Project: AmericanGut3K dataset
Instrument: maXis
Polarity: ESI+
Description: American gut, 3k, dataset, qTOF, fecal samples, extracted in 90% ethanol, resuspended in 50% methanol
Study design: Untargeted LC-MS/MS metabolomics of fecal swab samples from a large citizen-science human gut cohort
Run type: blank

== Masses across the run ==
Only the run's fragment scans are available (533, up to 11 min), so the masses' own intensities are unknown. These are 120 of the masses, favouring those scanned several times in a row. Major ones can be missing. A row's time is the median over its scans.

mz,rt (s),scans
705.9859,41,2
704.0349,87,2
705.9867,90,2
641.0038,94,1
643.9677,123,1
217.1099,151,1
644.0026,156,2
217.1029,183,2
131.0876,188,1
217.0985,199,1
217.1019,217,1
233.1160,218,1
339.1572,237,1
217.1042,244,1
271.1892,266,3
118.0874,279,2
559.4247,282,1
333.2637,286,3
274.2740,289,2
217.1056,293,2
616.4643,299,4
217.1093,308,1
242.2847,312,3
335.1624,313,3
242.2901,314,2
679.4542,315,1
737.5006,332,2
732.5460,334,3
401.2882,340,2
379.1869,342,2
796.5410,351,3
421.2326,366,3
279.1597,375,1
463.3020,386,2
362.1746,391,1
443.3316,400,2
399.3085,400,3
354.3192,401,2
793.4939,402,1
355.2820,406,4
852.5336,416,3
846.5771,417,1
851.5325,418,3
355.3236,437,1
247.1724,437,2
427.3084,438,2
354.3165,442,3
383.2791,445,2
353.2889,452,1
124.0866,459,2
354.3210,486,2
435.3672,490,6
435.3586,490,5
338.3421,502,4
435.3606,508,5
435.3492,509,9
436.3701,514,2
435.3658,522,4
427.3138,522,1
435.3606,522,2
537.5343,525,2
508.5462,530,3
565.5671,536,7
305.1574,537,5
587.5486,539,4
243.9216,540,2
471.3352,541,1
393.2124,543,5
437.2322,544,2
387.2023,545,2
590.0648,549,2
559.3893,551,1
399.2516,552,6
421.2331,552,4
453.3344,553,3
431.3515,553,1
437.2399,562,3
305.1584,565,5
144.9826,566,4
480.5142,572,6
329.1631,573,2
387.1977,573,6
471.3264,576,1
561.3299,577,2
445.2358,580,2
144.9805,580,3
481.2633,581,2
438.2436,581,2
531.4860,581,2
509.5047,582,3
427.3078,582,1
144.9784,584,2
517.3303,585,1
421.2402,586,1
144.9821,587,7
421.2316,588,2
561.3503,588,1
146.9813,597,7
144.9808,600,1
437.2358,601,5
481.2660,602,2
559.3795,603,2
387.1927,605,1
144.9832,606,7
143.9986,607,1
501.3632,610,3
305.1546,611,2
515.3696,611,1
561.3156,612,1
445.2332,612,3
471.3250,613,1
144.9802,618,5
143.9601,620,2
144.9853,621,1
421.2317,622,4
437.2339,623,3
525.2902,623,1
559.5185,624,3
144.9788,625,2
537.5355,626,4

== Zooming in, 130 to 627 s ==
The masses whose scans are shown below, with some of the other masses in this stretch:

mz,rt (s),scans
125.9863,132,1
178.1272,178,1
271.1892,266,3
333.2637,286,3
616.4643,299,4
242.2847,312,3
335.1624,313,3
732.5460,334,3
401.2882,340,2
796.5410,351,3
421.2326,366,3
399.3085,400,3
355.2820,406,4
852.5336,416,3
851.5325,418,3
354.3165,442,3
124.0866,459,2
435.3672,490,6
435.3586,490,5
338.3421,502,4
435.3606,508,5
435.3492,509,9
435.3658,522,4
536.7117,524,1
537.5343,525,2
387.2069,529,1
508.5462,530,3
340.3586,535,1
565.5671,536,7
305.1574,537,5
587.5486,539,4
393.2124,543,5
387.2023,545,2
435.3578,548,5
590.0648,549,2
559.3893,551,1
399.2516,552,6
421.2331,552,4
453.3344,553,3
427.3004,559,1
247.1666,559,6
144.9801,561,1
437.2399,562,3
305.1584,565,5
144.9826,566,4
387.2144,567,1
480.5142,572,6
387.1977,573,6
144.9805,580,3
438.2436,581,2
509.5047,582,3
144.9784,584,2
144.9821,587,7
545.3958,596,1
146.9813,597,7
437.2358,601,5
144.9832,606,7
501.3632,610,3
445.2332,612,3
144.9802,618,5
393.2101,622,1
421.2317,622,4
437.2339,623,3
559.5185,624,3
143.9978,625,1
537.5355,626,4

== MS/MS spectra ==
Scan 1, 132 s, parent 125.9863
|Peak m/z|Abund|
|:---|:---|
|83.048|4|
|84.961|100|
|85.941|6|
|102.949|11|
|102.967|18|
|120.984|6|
Reads as calcium adduct ion (CaC3H4NO2+). Estimated probability 0.65.

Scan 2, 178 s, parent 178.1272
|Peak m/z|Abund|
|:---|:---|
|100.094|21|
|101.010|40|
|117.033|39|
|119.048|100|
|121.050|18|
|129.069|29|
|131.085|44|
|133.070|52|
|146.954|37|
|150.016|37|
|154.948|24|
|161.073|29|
Losses from the precursor: C2H7N to 133.070. Formula: undetermined. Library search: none.

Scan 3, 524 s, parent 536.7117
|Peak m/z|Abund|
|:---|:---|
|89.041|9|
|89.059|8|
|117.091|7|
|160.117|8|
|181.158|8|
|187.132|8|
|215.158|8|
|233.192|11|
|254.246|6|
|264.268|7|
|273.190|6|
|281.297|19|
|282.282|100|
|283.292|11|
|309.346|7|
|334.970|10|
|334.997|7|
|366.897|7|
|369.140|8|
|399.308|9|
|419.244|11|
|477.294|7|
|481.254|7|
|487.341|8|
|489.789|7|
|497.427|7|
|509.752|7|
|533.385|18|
Fragments with one fitting formula: 117.091 C6H13O2+, 89.059 C4H9O2+. Formula: undetermined. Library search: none.

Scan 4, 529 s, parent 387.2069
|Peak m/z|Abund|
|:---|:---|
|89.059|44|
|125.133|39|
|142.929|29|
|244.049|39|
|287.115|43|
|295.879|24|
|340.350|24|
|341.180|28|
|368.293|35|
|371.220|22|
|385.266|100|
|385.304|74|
Fragments with one fitting formula: 125.133 C9H17+, 89.059 C4H9O2+. Commonly read as 89.059 (polyethylene glycol unit), though other structures fit. Formula: undetermined. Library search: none.

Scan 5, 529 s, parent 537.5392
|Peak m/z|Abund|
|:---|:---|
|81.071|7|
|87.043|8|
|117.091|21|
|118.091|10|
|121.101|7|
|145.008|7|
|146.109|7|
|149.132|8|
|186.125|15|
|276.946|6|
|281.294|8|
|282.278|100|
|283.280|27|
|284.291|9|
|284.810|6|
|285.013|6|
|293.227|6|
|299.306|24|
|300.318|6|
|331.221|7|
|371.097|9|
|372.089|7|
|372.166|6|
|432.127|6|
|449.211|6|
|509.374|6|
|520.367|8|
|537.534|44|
Best ion formula, uncertain: C34H69N2O2+. This scan alone may not settle the call. Estimated probability 0.72.
Ranked candidates for C34H68N2O2 [M+H]+: N-[2-(hexadecanoylamino)ethyl]hexadecanamide, CCCCCCCCCCCCCCCC(=O)NCCNC(=O)CCCCCCCCCCCCCCC: 0.24; 2-hexyl-N-[2-(2-hexyldecanoylamino)ethyl]decanamide, CCCCCCCCC(CCCCCC)C(=O)NCCNC(=O)C(CCCCCC)CCCCCCCC: 0.03; other: 0.73
Fragment ions: m/z 117.091 C6H13O2+; m/z 121.101 C9H13+; m/z 149.132 C11H17+; m/z 281.294 C18H37N2+; m/z 282.278 C18H36NO+; m/z 299.306 C18H39N2O+; m/z 537.534 C34H69N2O2+ precursor

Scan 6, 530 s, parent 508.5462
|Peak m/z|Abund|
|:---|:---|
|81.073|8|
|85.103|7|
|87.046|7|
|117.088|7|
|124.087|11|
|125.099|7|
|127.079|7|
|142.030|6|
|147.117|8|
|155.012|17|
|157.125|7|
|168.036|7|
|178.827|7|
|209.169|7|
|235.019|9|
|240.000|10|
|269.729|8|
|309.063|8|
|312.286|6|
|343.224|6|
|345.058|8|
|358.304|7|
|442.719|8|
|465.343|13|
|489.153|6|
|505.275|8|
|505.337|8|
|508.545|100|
Best ion formula, uncertain: C34H70NO+. This scan alone may not settle the call.

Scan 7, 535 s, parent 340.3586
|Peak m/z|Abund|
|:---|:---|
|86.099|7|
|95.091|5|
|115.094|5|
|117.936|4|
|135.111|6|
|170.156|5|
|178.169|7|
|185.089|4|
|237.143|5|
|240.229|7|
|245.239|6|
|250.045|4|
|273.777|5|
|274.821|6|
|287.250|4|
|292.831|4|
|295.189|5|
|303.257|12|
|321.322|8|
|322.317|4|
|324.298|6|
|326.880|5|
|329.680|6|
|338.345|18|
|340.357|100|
Best ion formula, uncertain: C22H46NO+. This scan alone may not settle the call.

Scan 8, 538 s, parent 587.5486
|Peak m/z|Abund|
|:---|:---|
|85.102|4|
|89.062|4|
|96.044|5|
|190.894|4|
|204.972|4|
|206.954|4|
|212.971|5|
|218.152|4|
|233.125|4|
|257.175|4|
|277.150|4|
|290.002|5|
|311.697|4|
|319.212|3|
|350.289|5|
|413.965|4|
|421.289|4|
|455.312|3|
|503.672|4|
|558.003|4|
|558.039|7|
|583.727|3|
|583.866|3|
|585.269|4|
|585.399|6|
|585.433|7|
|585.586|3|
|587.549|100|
The ion is C36H72N2NaO2+. Another ion of the same compound would help confirm this.

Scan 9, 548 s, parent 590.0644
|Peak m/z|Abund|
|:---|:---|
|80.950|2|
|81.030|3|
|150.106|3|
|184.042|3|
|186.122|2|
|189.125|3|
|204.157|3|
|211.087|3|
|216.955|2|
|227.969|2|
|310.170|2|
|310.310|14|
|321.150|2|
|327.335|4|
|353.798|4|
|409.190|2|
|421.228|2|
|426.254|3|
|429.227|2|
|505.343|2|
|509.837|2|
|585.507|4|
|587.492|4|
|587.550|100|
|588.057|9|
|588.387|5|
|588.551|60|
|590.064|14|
Reads as inorganic or metal-containing ion. Estimated probability 0.80.

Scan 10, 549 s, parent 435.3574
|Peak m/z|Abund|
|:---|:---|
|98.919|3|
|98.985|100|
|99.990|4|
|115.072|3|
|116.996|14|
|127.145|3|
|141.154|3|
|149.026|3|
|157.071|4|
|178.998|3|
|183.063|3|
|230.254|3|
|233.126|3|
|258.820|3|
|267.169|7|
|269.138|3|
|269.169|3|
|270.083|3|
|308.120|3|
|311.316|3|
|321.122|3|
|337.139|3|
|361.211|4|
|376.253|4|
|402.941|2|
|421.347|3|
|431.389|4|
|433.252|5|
Tentatively Tris(2-ethylhexyl)phosphate, CCCCC(CC)COP(=O)(OCC(CC)CCCC)OCC(CC)CCCC (C24H51O4P, [M+H]+). Estimated probability 0.52. Likely class: Organic phosphoric acids and derivatives. This scan alone may not settle the call.
Ranked candidates for C24H51O4P [M+H]+: Tris(2-ethylhexyl)phosphate, CCCCC(CC)COP(=O)(OCC(CC)CCCC)OCC(CC)CCCC: 0.52; trioctyl phosphate, CCCCCCCCOP(=O)(OCCCCCCCC)OCCCCCCCC: 0.06; other: 0.42
Fragment ions: m/z 98.985 H4O4P+

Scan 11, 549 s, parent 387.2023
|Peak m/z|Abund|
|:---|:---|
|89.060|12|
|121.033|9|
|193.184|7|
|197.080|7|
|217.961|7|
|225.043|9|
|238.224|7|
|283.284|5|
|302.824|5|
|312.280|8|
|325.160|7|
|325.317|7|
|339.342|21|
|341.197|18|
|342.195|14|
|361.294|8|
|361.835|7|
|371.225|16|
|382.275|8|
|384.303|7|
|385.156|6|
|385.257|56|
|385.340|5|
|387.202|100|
Losses from the precursor: CH2O2 to 341.197. Fragments with one fitting formula: 89.060 C4H9O2+. Commonly read as 89.060 (polyethylene glycol unit), though other structures fit. Formula: undetermined. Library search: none.

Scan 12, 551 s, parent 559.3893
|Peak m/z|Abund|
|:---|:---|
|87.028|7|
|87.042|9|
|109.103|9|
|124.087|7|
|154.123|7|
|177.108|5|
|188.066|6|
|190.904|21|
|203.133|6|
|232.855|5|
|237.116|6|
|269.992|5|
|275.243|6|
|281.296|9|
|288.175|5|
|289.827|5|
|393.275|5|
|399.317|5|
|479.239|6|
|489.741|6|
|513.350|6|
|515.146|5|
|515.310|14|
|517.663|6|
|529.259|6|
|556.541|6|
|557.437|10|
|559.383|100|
Fragments with one fitting formula: 154.123 C9H16NO+. Formula: undetermined. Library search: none.

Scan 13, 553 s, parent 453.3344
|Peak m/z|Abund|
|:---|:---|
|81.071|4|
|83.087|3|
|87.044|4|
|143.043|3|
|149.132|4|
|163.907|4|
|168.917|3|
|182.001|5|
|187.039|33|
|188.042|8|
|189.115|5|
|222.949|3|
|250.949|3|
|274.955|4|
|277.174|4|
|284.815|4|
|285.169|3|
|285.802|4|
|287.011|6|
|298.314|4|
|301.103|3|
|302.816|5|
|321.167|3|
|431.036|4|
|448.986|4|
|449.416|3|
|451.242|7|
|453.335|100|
Best ion formula, uncertain: C30H45O3+. This scan alone may not settle the call.

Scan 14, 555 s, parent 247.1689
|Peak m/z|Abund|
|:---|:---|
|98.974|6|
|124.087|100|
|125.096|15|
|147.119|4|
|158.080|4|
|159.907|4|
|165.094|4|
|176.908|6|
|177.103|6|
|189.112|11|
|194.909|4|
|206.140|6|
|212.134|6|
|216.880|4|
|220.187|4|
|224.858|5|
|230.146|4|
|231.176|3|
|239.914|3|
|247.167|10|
Best ion formula, uncertain: C16H23O2+. This scan alone may not settle the call. Some main peaks are unassigned, so the spectrum may be mixed.

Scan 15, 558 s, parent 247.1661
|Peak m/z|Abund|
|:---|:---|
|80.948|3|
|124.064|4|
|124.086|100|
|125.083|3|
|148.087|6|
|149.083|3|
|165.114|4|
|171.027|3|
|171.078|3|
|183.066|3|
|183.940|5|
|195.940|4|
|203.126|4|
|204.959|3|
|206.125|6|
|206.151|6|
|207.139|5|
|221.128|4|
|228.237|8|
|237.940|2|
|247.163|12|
Best ion formula, uncertain: C12H19N6+. This scan alone may not settle the call. Estimated probability 0.90.
Fragment ions: m/z 124.086 C6H10N3+ (C6H9N3 lost); m/z 148.087 C8H10N3+ (C4H9N3 lost); m/z 247.163 C12H19N6+ precursor

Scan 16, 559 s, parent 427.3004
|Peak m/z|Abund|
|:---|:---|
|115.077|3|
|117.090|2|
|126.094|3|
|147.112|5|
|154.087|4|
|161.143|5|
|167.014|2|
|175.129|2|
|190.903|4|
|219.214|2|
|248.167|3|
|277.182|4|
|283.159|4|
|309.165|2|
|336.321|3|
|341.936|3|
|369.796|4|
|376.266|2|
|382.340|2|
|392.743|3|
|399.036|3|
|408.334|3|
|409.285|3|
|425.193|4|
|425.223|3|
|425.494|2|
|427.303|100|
Best ion formula, uncertain: C22H44NaO6+. This scan alone may not settle the call.

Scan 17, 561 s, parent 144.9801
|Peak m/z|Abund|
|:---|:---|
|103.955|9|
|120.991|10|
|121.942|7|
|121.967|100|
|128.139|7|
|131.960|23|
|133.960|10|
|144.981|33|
Reads as inorganic or metal-containing ion. Estimated probability 0.80.

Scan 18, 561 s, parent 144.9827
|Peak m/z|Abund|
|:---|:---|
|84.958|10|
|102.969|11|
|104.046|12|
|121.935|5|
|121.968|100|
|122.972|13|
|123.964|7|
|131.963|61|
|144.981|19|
Reads as inorganic or metal-containing ion. Estimated probability 0.80.

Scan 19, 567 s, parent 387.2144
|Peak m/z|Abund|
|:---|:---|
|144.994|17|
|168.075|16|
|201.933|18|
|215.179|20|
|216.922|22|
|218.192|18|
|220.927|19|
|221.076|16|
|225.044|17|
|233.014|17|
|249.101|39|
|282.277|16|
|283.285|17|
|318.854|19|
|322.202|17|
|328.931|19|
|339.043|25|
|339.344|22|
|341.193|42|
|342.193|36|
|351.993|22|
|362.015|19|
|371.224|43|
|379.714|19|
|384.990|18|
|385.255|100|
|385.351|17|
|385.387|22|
Losses from the precursor: CH3NO to 342.193. Formula: undetermined. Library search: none.

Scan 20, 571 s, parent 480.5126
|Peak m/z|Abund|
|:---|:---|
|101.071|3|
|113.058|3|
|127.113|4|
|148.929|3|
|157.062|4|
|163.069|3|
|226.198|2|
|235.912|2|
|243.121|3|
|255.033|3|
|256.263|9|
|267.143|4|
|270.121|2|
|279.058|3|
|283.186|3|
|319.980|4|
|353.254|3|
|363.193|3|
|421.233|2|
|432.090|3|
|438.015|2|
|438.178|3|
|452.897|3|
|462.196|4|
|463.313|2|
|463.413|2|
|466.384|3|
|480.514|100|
Best ion formula, uncertain: C32H66NO+.

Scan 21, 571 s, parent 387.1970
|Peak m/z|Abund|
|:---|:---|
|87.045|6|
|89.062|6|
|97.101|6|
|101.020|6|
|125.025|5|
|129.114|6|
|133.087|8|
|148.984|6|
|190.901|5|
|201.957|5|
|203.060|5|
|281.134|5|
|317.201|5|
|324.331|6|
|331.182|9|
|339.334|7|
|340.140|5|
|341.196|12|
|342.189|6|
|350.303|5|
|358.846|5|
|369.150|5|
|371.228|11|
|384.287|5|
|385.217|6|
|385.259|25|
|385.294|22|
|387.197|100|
Fragments with one fitting formula: 97.101 C7H13+, 87.045 C4H7O2+. Formula: undetermined. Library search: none.

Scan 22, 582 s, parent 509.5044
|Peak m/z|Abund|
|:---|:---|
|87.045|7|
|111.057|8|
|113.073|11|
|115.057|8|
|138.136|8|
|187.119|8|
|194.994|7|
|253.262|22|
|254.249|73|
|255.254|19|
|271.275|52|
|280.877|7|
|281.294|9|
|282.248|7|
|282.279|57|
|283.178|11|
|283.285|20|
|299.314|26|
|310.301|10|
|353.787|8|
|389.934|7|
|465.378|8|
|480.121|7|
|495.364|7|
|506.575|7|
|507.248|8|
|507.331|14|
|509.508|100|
Fragments with one fitting formula: 87.045 C4H7O2+. Formula: undetermined. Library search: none.

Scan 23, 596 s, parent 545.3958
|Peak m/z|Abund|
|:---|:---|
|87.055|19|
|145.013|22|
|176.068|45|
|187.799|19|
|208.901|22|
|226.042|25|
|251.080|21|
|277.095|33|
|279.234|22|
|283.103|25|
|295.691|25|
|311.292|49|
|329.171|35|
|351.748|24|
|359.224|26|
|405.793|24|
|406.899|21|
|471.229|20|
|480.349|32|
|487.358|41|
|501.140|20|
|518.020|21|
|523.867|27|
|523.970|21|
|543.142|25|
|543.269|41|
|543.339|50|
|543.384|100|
Fragments with one fitting formula: 145.013 C5H5O5+, 87.055 C3H7N2O+. Formula: undetermined. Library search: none.

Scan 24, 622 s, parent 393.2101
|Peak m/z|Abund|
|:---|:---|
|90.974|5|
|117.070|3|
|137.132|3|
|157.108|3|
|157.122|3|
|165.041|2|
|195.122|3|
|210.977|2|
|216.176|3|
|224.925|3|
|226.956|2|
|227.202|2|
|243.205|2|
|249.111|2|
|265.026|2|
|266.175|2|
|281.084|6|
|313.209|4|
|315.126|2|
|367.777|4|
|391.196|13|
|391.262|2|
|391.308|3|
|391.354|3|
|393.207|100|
Fragments with one fitting formula: 137.132 C10H17+, 117.070 C9H9+. Formula: undetermined. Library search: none.

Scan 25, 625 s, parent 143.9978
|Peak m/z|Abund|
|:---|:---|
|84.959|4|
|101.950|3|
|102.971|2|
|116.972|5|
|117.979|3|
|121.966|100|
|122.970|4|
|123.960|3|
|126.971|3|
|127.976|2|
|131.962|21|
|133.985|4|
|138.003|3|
Reads as inorganic or metal-containing ion. Estimated probability 0.80.

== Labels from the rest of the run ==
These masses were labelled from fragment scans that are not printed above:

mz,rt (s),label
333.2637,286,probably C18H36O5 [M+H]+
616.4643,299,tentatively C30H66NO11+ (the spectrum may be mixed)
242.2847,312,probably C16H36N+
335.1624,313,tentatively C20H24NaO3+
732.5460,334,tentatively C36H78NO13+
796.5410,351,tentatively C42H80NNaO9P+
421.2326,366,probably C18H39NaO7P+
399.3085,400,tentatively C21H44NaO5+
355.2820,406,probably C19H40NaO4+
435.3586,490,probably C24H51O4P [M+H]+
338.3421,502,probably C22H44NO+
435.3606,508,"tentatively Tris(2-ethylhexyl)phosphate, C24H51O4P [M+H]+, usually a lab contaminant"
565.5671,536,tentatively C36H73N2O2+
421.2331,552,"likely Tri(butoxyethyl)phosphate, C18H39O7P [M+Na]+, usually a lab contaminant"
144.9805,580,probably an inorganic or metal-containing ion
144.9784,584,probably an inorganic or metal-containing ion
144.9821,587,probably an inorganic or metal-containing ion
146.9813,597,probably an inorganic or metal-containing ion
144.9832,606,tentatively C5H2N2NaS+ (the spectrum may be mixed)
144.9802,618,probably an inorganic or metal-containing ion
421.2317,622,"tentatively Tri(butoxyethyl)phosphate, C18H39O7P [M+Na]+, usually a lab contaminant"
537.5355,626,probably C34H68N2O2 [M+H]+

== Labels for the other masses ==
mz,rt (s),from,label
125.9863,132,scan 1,probably a calcium adduct ion
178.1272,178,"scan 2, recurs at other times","no label (perhaps background, or a peak's tail)"
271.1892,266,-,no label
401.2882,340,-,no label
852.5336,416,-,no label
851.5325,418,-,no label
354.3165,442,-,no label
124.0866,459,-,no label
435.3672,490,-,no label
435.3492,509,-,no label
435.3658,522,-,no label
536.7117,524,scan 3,no label
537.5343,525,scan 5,tentatively C34H69N2O2+
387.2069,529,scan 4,no label
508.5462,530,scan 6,tentatively C34H70NO+
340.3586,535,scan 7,tentatively C22H46NO+
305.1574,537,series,"probably a PEG-type polymer or detergent, in a series with steps of C2H4O"
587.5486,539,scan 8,probably C36H72N2NaO2+
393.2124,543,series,"probably a PEG-type polymer or detergent, in a series with steps of C2H4O"
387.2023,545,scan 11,no label
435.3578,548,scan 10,"tentatively Tris(2-ethylhexyl)phosphate, C24H51O4P [M+H]+, usually a lab contaminant"
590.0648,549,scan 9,probably an inorganic or metal-containing ion
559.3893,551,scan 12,no label
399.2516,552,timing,"probably [M+H]+ of the molecule that gives 421.2331 (likely Tri(butoxyethyl)phosphate), usually a lab contaminant"
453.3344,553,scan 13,tentatively C30H45O3+
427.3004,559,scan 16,tentatively C22H44NaO6+
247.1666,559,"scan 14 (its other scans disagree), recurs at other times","tentatively C16H23O2+ (the spectrum may be mixed) (perhaps background, or a peak's tail)"
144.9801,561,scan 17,probably an inorganic or metal-containing ion
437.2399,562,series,"probably a PEG-type polymer or detergent, in a series with steps of C2H4O"
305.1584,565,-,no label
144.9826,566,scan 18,probably an inorganic or metal-containing ion
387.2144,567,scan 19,no label
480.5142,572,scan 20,tentatively C32H66NO+
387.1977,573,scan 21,no label
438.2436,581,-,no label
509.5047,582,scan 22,no label
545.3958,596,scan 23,no label
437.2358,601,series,"probably a PEG-type polymer or detergent, in a series with steps of C2H4O"
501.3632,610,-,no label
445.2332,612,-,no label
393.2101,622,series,"probably a PEG-type polymer or detergent, in a series with steps of C2H4O"
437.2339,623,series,"probably a PEG-type polymer or detergent, in a series with steps of C2H4O"
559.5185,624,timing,probably [M+Na]+ of the molecule that gives 537.5355 (C34H68N2O2)
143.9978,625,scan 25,probably an inorganic or metal-containing ion

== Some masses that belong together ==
- At 552 s, 2 masses probably come from one molecule, likely Tri(butoxyethyl)phosphate (C18H39O7P), usually a lab contaminant: 421.2331 [M+Na]+ and 399.2516 [M+H]+.
- At 626 s, 2 masses probably come from one molecule, C34H68N2O2: 537.5355 [M+H]+ and 559.5185 [M+Na]+.